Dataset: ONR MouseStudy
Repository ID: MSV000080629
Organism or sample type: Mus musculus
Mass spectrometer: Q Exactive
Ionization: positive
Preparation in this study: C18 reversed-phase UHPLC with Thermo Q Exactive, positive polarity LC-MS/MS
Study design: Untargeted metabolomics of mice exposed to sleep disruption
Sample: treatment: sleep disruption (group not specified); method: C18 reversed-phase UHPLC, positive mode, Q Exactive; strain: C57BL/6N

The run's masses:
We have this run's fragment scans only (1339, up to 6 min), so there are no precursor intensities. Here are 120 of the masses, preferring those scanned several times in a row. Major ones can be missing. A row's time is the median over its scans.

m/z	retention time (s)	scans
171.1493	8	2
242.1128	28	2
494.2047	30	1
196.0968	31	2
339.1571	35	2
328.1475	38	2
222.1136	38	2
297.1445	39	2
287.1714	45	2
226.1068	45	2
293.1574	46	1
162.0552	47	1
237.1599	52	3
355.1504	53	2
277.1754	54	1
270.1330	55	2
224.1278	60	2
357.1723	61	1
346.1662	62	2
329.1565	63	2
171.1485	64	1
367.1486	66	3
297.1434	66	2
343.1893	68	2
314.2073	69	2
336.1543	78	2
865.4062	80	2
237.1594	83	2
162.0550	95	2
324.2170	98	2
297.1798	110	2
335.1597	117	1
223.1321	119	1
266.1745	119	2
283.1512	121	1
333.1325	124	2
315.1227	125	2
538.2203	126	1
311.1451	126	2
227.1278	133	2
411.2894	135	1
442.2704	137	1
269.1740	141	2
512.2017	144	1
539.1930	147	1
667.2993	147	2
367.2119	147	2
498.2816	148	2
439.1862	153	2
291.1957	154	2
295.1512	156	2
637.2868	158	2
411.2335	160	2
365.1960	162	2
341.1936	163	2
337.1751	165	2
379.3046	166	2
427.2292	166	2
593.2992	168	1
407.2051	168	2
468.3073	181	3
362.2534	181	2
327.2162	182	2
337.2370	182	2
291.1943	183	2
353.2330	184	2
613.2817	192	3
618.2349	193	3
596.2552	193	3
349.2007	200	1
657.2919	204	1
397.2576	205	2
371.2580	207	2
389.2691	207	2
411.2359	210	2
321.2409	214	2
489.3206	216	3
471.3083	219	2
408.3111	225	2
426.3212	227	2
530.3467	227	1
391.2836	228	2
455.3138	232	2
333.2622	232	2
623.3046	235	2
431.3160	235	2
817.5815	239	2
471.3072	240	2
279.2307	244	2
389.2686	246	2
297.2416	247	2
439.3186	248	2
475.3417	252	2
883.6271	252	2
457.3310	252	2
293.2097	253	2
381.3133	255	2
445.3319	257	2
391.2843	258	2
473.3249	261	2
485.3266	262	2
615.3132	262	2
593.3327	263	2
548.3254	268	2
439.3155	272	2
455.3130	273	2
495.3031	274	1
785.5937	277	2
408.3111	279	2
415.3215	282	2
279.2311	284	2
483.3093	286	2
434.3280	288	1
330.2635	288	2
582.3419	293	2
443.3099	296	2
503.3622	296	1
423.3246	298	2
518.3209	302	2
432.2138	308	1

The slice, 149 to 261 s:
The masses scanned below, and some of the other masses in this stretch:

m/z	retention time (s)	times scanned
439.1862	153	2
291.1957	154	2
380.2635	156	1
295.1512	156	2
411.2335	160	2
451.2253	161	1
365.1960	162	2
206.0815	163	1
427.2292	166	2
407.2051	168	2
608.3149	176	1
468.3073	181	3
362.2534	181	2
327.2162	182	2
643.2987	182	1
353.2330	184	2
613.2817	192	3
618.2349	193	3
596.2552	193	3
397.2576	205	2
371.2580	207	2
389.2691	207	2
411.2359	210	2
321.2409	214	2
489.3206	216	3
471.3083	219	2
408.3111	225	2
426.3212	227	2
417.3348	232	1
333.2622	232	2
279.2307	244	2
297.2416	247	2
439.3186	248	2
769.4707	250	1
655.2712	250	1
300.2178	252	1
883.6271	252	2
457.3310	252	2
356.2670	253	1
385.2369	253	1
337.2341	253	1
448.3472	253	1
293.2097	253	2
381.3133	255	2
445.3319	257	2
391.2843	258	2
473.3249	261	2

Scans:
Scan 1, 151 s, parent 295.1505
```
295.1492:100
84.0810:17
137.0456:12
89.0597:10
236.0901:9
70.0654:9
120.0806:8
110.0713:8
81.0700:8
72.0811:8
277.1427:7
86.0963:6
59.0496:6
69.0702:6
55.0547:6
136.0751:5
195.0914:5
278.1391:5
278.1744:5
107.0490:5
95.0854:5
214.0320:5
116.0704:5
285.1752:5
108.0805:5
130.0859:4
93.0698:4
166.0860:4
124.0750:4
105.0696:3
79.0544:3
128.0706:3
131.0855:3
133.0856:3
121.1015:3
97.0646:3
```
By mass alone: 131.0855 C10H11+, 116.0704 C5H10NO2+, 105.0696 C8H9+, 95.0854 C7H11+, 93.0698 C7H9+, 89.0597 C4H9O2+, 86.0963 C5H12N+, 84.0810 C5H10N+, 81.0700 C6H9+, 79.0544 C6H7+, 72.0811 C4H10N+, 70.0654 C4H8N+, 69.0702 C5H9+, 59.0496 C3H7O+, 55.0547 C4H7+. Formula: undetermined. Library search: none.

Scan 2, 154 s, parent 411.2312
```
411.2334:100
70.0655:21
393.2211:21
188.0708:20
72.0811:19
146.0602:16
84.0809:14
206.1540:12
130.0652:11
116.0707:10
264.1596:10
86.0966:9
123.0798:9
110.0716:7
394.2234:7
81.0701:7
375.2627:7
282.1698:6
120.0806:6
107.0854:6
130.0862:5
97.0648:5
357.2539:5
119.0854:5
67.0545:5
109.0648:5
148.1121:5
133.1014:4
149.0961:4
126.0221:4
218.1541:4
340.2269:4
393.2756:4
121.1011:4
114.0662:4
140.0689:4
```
Precursor loses H2O to 393.2211. By mass alone: 148.1121 C10H14N+, 130.0652 C9H8N+, 120.0806 C8H10N+, 119.0854 C9H11+, 116.0707 C5H10NO2+, 107.0854 C8H11+, 86.0966 C5H12N+, 84.0809 C5H10N+, 81.0701 C6H9+, 72.0811 C4H10N+, 70.0655 C4H8N+, 67.0545 C5H7+. Tentative formulas, best first: C21H35N2O4S+, score 0.48. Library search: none.

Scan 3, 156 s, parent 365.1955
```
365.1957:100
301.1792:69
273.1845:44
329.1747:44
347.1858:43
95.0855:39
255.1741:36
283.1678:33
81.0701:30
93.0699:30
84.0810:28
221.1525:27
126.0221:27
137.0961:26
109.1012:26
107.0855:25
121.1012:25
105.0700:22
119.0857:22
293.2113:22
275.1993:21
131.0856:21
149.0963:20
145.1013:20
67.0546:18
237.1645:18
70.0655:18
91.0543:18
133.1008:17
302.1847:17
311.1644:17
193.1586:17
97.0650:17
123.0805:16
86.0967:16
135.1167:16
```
Precursor loses H2O to 347.1858, 2 H2O to 329.1747, 3 H2O to 311.1644, CH2O2 + H2O to 301.1792. By mass alone: 135.1167 C10H15+, 131.0856 C10H11+, 119.0857 C9H11+, 109.1012 C8H13+, 107.0855 C8H11+, 105.0700 C8H9+, 95.0855 C7H11+, 93.0699 C7H9+, 91.0543 C7H7+, 86.0967 C5H12N+, 84.0810 C5H10N+, 81.0701 C6H9+, 70.0655 C4H8N+, 67.0546 C5H7+. Formula: undetermined. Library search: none.

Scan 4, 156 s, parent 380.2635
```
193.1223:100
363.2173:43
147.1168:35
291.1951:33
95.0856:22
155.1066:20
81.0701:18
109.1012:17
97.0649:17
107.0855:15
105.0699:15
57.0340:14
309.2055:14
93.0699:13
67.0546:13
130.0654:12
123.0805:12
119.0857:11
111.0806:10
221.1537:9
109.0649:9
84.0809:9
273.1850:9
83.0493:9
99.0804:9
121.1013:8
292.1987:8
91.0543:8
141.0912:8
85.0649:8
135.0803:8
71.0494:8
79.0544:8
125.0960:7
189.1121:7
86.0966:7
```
Tentative composition C18H38NO7+. This scan alone may not settle the call. Estimated probability 0.74.
Assigned peaks:
- 309.2055 C18H29O4+
- 291.1951 C18H27O3+
- 193.1223 C12H17O2+
- 189.1121 C9H17O4+
- 155.1066 C9H15O2+
- 147.1168 C11H15+
- 141.0912 C8H13O2+
- 135.0803 C9H11O+
- 125.0960 C8H13O+
- 123.0805 C8H11O+
- 119.0857 C9H11+
- 111.0806 C7H11O+
- 109.1012 C8H13+
- 109.0649 C7H9O+
- 107.0855 C8H11+
- 105.0699 C8H9+
- 99.0804 C6H11O+
- 97.0649 C6H9O+
- 95.0856 C7H11+
- 93.0699 C7H9+
- 91.0543 C7H7+
- 85.0649 C5H9O+
- 83.0493 C5H7O+
- 81.0701 C6H9+
- 79.0544 C6H7+
- 71.0494 C4H7O+
- 67.0546 C5H7+
- 57.0340 C3H5O+

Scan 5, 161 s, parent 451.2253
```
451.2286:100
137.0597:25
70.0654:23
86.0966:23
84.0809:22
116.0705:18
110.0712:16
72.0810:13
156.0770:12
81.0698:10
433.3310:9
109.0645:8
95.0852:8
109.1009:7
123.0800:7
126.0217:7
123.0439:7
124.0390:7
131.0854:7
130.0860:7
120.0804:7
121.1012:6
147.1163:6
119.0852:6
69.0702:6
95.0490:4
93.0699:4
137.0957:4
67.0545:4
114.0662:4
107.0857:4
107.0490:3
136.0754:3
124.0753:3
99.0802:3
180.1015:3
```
By mass alone: 147.1163 C11H15+, 131.0854 C10H11+, 120.0804 C8H10N+, 119.0852 C9H11+, 116.0705 C5H10NO2+, 109.1009 C8H13+, 107.0857 C8H11+, 95.0852 C7H11+, 93.0699 C7H9+, 86.0966 C5H12N+, 84.0809 C5H10N+, 81.0698 C6H9+, 72.0810 C4H10N+, 70.0654 C4H8N+, 69.0702 C5H9+, 67.0545 C5H7+. Formula: undetermined. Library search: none.

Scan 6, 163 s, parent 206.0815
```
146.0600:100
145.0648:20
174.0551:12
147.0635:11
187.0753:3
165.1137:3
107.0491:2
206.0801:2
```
Likely formula C11H11NO3 ([M+H]+, ion C11H12NO3+). Estimated probability 0.98.
Chance of each structure for C11H11NO3 [M+H]+:
- Methyl oxindole-3-acetate, COC(=O)CC1C(=O)Nc2ccccc21 (40%)
- not listed (60%)
Assigned peaks:
- 206.0801 C11H12NO3+ (precursor)
- 174.0551 C10H8NO2+ (CH4O lost)
- 146.0600 C9H8NO+ (C2H4O2 lost)
- 145.0648 C10H9O+ (CH3NO2 lost)

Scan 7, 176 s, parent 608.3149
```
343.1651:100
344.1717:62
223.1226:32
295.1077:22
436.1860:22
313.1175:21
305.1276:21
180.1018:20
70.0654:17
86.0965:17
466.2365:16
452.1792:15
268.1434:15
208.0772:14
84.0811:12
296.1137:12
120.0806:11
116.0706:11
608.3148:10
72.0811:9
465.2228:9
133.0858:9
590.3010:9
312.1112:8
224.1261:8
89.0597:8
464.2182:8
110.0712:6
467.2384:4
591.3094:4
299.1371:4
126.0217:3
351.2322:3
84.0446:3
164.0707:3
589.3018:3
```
By mass alone: 120.0806 C8H10N+, 116.0706 C5H10NO2+, 89.0597 C4H9O2+, 86.0965 C5H12N+, 84.0811 C5H10N+, 72.0811 C4H10N+, 70.0654 C4H8N+. Tentative formulas, best first: C30H46N3O10+, score 0.10. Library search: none.

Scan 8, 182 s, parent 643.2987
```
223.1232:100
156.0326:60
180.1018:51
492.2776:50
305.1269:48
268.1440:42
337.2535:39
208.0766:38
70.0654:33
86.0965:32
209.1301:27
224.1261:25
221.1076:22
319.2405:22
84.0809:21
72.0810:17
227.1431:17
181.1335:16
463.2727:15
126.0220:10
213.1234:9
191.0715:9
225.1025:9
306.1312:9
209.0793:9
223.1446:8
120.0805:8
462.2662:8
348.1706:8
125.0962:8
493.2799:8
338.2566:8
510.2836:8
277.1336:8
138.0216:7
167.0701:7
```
By mass alone: 120.0805 C8H10N+, 86.0965 C5H12N+, 84.0809 C5H10N+, 72.0810 C4H10N+, 70.0654 C4H8N+. Formula: undetermined. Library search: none.

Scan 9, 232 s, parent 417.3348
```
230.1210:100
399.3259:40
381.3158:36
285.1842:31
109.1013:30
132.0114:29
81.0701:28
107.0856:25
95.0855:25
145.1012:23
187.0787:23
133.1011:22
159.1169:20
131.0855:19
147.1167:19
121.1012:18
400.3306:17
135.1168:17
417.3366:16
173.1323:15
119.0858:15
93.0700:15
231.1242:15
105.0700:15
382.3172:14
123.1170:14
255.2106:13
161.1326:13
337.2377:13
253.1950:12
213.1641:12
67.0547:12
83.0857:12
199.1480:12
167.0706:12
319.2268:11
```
Composition C27H45O3+; not identified further. Estimated probability 1.00. Likely class: Steroids and steroid derivatives.
Assigned peaks:
- 417.3366 C27H45O3+ (precursor)
- 399.3259 C27H43O2+ (H2O lost)
- 381.3158 C27H41O+ (2 H2O lost)
- 319.2268 C20H31O3+ (C7H14 lost)
- 255.2106 C19H27+
- 213.1641 C16H21+
- 199.1480 C15H19+
- 173.1323 C13H17+
- 167.0706 C9H11O3+
- 161.1326 C12H17+
- 159.1169 C12H15+
- 147.1167 C11H15+
- 135.1168 C10H15+
- 131.0855 C10H11+
- 123.1170 C9H15+
- 119.0858 C9H11+
- 109.1013 C8H13+
- 107.0856 C8H11+
- 105.0700 C8H9+
- 95.0855 C7H11+
- 93.0700 C7H9+
- 83.0857 C6H11+
- 81.0701 C6H9+
- 67.0547 C5H7+

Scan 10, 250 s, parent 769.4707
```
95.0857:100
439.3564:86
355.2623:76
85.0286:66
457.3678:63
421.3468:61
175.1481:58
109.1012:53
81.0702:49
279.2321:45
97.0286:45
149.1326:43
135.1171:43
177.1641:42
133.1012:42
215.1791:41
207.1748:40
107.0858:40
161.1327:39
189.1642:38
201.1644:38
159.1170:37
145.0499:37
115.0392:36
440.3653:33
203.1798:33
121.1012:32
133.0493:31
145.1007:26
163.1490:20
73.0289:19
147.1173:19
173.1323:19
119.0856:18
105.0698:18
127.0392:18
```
By mass alone: 173.1323 C13H17+, 163.1490 C12H19+, 161.1327 C12H17+, 159.1170 C12H15+, 149.1326 C11H17+, 147.1173 C11H15+, 135.1171 C10H15+, 119.0856 C9H11+, 115.0392 C5H7O3+, 109.1012 C8H13+, 107.0858 C8H11+, 105.0698 C8H9+, 95.0857 C7H11+, 85.0286 C4H5O2+, 81.0702 C6H9+, 73.0289 C3H5O2+. Formula: undetermined. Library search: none.

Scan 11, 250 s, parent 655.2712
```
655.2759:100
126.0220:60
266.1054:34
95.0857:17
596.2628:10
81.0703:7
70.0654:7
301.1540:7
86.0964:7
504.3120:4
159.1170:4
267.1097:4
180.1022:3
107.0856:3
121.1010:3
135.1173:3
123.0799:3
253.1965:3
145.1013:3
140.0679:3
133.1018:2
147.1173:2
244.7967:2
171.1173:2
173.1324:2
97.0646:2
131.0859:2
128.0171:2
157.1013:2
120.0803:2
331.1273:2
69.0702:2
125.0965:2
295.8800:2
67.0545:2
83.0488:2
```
By mass alone: 159.1170 C12H15+, 107.0856 C8H11+, 95.0857 C7H11+, 86.0964 C5H12N+, 81.0703 C6H9+, 70.0654 C4H8N+. Formula: undetermined. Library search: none.

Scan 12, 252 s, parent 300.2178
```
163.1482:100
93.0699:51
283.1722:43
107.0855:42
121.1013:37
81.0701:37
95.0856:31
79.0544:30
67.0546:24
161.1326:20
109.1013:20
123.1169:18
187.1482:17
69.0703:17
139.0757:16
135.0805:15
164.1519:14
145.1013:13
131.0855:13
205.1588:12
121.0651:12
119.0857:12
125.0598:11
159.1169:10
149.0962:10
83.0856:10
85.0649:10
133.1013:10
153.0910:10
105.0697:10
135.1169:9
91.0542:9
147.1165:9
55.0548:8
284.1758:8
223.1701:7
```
Likely formula C16H26O4 ([M+NH4]+, ion C16H30NO4+). This scan alone may not settle the call. Estimated probability 0.80.
Assigned peaks:
- 223.1701 C14H23O2+ (C2H7NO2 lost)
- 205.1588 C14H21O+
- 187.1482 C14H19+
- 163.1482 C12H19+
- 161.1326 C12H17+
- 159.1169 C12H15+
- 153.0910 C9H13O2+
- 149.0962 C10H13O+
- 147.1165 C11H15+
- 139.0757 C8H11O2+
- 135.1169 C10H15+
- 135.0805 C9H11O+
- 131.0855 C10H11+
- 125.0598 C7H9O2+
- 123.1169 C9H15+
- 121.0651 C8H9O+
- 119.0857 C9H11+
- 109.1013 C8H13+
- 107.0855 C8H11+
- 105.0697 C8H9+
- 95.0856 C7H11+
- 93.0699 C7H9+
- 91.0542 C7H7+
- 85.0649 C5H9O+
- 83.0856 C6H11+
- 81.0701 C6H9+
- 79.0544 C6H7+
- 69.0703 C5H9+
- 67.0546 C5H7+
- 55.0548 C4H7+

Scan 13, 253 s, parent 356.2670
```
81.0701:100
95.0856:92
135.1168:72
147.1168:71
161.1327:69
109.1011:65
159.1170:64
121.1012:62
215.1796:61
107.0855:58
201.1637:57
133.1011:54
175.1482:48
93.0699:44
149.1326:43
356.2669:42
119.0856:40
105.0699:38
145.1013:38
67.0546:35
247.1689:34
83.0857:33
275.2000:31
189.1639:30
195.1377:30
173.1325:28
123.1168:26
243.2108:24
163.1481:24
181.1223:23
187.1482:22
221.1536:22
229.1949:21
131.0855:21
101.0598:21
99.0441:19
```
Tentative composition C24H35O2+. What was isolated is the M+1 isotope of that ion. Estimated probability 0.79.

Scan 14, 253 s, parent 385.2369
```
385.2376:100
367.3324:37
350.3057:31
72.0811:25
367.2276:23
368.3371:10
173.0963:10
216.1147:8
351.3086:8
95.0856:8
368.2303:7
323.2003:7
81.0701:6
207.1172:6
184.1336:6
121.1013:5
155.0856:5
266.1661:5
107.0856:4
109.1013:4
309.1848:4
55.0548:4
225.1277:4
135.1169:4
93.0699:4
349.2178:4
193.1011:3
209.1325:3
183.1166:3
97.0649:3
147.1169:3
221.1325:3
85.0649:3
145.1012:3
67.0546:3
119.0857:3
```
Precursor loses H2O to 367.2276. By mass alone: 155.0856 C12H11+, 147.1169 C11H15+, 135.1169 C10H15+, 119.0857 C9H11+, 109.1013 C8H13+, 107.0856 C8H11+, 95.0856 C7H11+, 93.0699 C7H9+, 81.0701 C6H9+, 72.0811 C4H10N+, 67.0546 C5H7+, 55.0548 C4H7+. Formula: undetermined. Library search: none.

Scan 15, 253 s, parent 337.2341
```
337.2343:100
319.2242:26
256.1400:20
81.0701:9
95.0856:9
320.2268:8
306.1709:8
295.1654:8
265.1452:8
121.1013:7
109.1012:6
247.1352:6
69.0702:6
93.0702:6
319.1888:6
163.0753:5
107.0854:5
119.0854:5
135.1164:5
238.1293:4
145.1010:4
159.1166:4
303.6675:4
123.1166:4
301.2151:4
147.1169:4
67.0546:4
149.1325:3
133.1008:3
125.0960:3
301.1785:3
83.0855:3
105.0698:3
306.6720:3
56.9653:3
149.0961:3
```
Likely formula C18H34O4 ([M+Na]+, ion C18H34NaO4+). Estimated probability 0.71.
Assigned peaks:
- 337.2343 C18H34NaO4+ (precursor)
- 319.2242 C18H32NaO3+ (H2O lost)
- 159.1166 C12H15+
- 149.1325 C11H17+
- 149.0961 C10H13O+
- 147.1169 C11H15+
- 135.1164 C10H15+
- 125.0960 C8H13O+
- 123.1166 C9H15+
- 119.0854 C9H11+
- 109.1012 C8H13+
- 107.0854 C8H11+
- 105.0698 C8H9+
- 95.0856 C7H11+
- 93.0702 C7H9+
- 83.0855 C6H11+
- 81.0701 C6H9+
- 69.0702 C5H9+
- 67.0546 C5H7+

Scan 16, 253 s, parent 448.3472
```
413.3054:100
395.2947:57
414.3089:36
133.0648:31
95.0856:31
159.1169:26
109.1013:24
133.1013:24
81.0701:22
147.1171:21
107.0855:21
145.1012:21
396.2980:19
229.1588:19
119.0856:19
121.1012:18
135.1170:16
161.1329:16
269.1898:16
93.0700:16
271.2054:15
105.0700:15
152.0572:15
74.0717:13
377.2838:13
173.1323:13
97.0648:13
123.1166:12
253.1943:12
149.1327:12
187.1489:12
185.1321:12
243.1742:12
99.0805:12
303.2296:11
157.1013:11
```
By mass alone: 173.1323 C13H17+, 161.1329 C12H17+, 159.1169 C12H15+, 157.1013 C12H13+, 149.1327 C11H17+, 147.1171 C11H15+, 135.1170 C10H15+, 123.1166 C9H15+, 119.0856 C9H11+, 109.1013 C8H13+, 107.0855 C8H11+, 105.0700 C8H9+, 95.0856 C7H11+, 93.0700 C7H9+, 81.0701 C6H9+, 74.0717 C2H8N3+. Formula: undetermined. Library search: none.

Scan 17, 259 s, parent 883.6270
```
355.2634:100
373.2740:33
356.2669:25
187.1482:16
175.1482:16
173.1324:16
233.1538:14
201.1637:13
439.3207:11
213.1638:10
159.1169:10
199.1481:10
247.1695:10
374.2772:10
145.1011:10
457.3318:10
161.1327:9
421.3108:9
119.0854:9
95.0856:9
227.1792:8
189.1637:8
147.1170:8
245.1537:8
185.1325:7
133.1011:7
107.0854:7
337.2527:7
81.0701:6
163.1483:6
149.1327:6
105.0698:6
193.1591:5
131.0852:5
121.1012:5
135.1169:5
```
Tentatively the lipid CAR 17:2;O2 (C24H43NO6, [2M+H]+). Another ion of the same compound would help confirm this. Estimated probability 0.71.
Assigned peaks:
- 457.3318 C29H45O4+
- 439.3207 C29H43O3+
- 421.3108 C29H41O2+
- 373.2740 C24H37O3+
- 355.2634 C24H35O2+
- 337.2527 C24H33O+
- 247.1695 C16H23O2+
- 245.1537 C16H21O2+
- 233.1538 C15H21O2+
- 227.1792 C17H23+
- 213.1638 C16H21+
- 201.1637 C15H21+
- 199.1481 C15H19+
- 193.1591 C13H21O+
- 189.1637 C14H21+
- 187.1482 C14H19+
- 185.1325 C14H17+
- 175.1482 C13H19+
- 173.1324 C13H17+
- 163.1483 C12H19+
- 161.1327 C12H17+
- 159.1169 C12H15+
- 149.1327 C11H17+
- 147.1170 C11H15+
- 135.1169 C10H15+
- 131.0852 C10H11+
- 119.0854 C9H11+
- 107.0854 C8H11+
- 105.0698 C8H9+
- 95.0856 C7H11+
- 81.0701 C6H9+

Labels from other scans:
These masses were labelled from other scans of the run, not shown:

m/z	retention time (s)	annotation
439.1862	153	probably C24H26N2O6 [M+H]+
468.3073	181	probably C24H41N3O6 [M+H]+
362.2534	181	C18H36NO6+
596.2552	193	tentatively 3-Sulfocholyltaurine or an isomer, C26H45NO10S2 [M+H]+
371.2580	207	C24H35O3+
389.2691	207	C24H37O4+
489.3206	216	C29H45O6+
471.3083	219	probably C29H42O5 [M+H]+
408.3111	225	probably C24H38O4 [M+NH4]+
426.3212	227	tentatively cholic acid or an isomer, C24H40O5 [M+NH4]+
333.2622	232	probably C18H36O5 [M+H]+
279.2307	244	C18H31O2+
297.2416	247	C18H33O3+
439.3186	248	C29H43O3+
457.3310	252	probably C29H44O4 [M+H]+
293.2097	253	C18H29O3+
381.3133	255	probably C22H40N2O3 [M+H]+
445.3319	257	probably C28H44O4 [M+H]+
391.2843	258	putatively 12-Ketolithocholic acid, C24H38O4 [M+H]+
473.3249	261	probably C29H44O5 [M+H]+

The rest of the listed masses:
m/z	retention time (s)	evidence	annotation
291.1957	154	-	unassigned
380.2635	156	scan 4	tentatively C18H38NO7+
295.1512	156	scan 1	unassigned
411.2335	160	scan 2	unassigned
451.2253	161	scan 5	unassigned
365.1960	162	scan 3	unassigned
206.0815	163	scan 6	probably C11H11NO3 [M+H]+
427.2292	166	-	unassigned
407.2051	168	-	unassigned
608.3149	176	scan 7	unassigned
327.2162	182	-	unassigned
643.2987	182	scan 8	unassigned
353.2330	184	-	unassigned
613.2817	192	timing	probably [M+NH4]+ of the molecule that gives 596.2552 (tentatively 3-Sulfocholyltaurine or an isomer)
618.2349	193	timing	probably [M+Na]+ of the molecule that gives 596.2552 (tentatively 3-Sulfocholyltaurine or an isomer)
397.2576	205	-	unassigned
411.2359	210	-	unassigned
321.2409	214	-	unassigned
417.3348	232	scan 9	C27H45O3+
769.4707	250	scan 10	unassigned
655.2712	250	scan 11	unassigned
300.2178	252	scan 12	probably C16H26O4 [M+NH4]+
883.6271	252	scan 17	tentatively CAR 17:2;O2, C24H43NO6 [2M+H]+
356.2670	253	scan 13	perhaps an isotope peak of C24H35O2+
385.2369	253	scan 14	unassigned
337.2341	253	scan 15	probably C18H34O4 [M+Na]+
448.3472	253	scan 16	unassigned

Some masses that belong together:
- At 193 s, 3 masses probably come from one molecule, tentatively 3-Sulfocholyltaurine or an isomer (C26H45NO10S2): 596.2552 [M+H]+, 618.2349 [M+Na]+ and 613.2817 [M+NH4]+.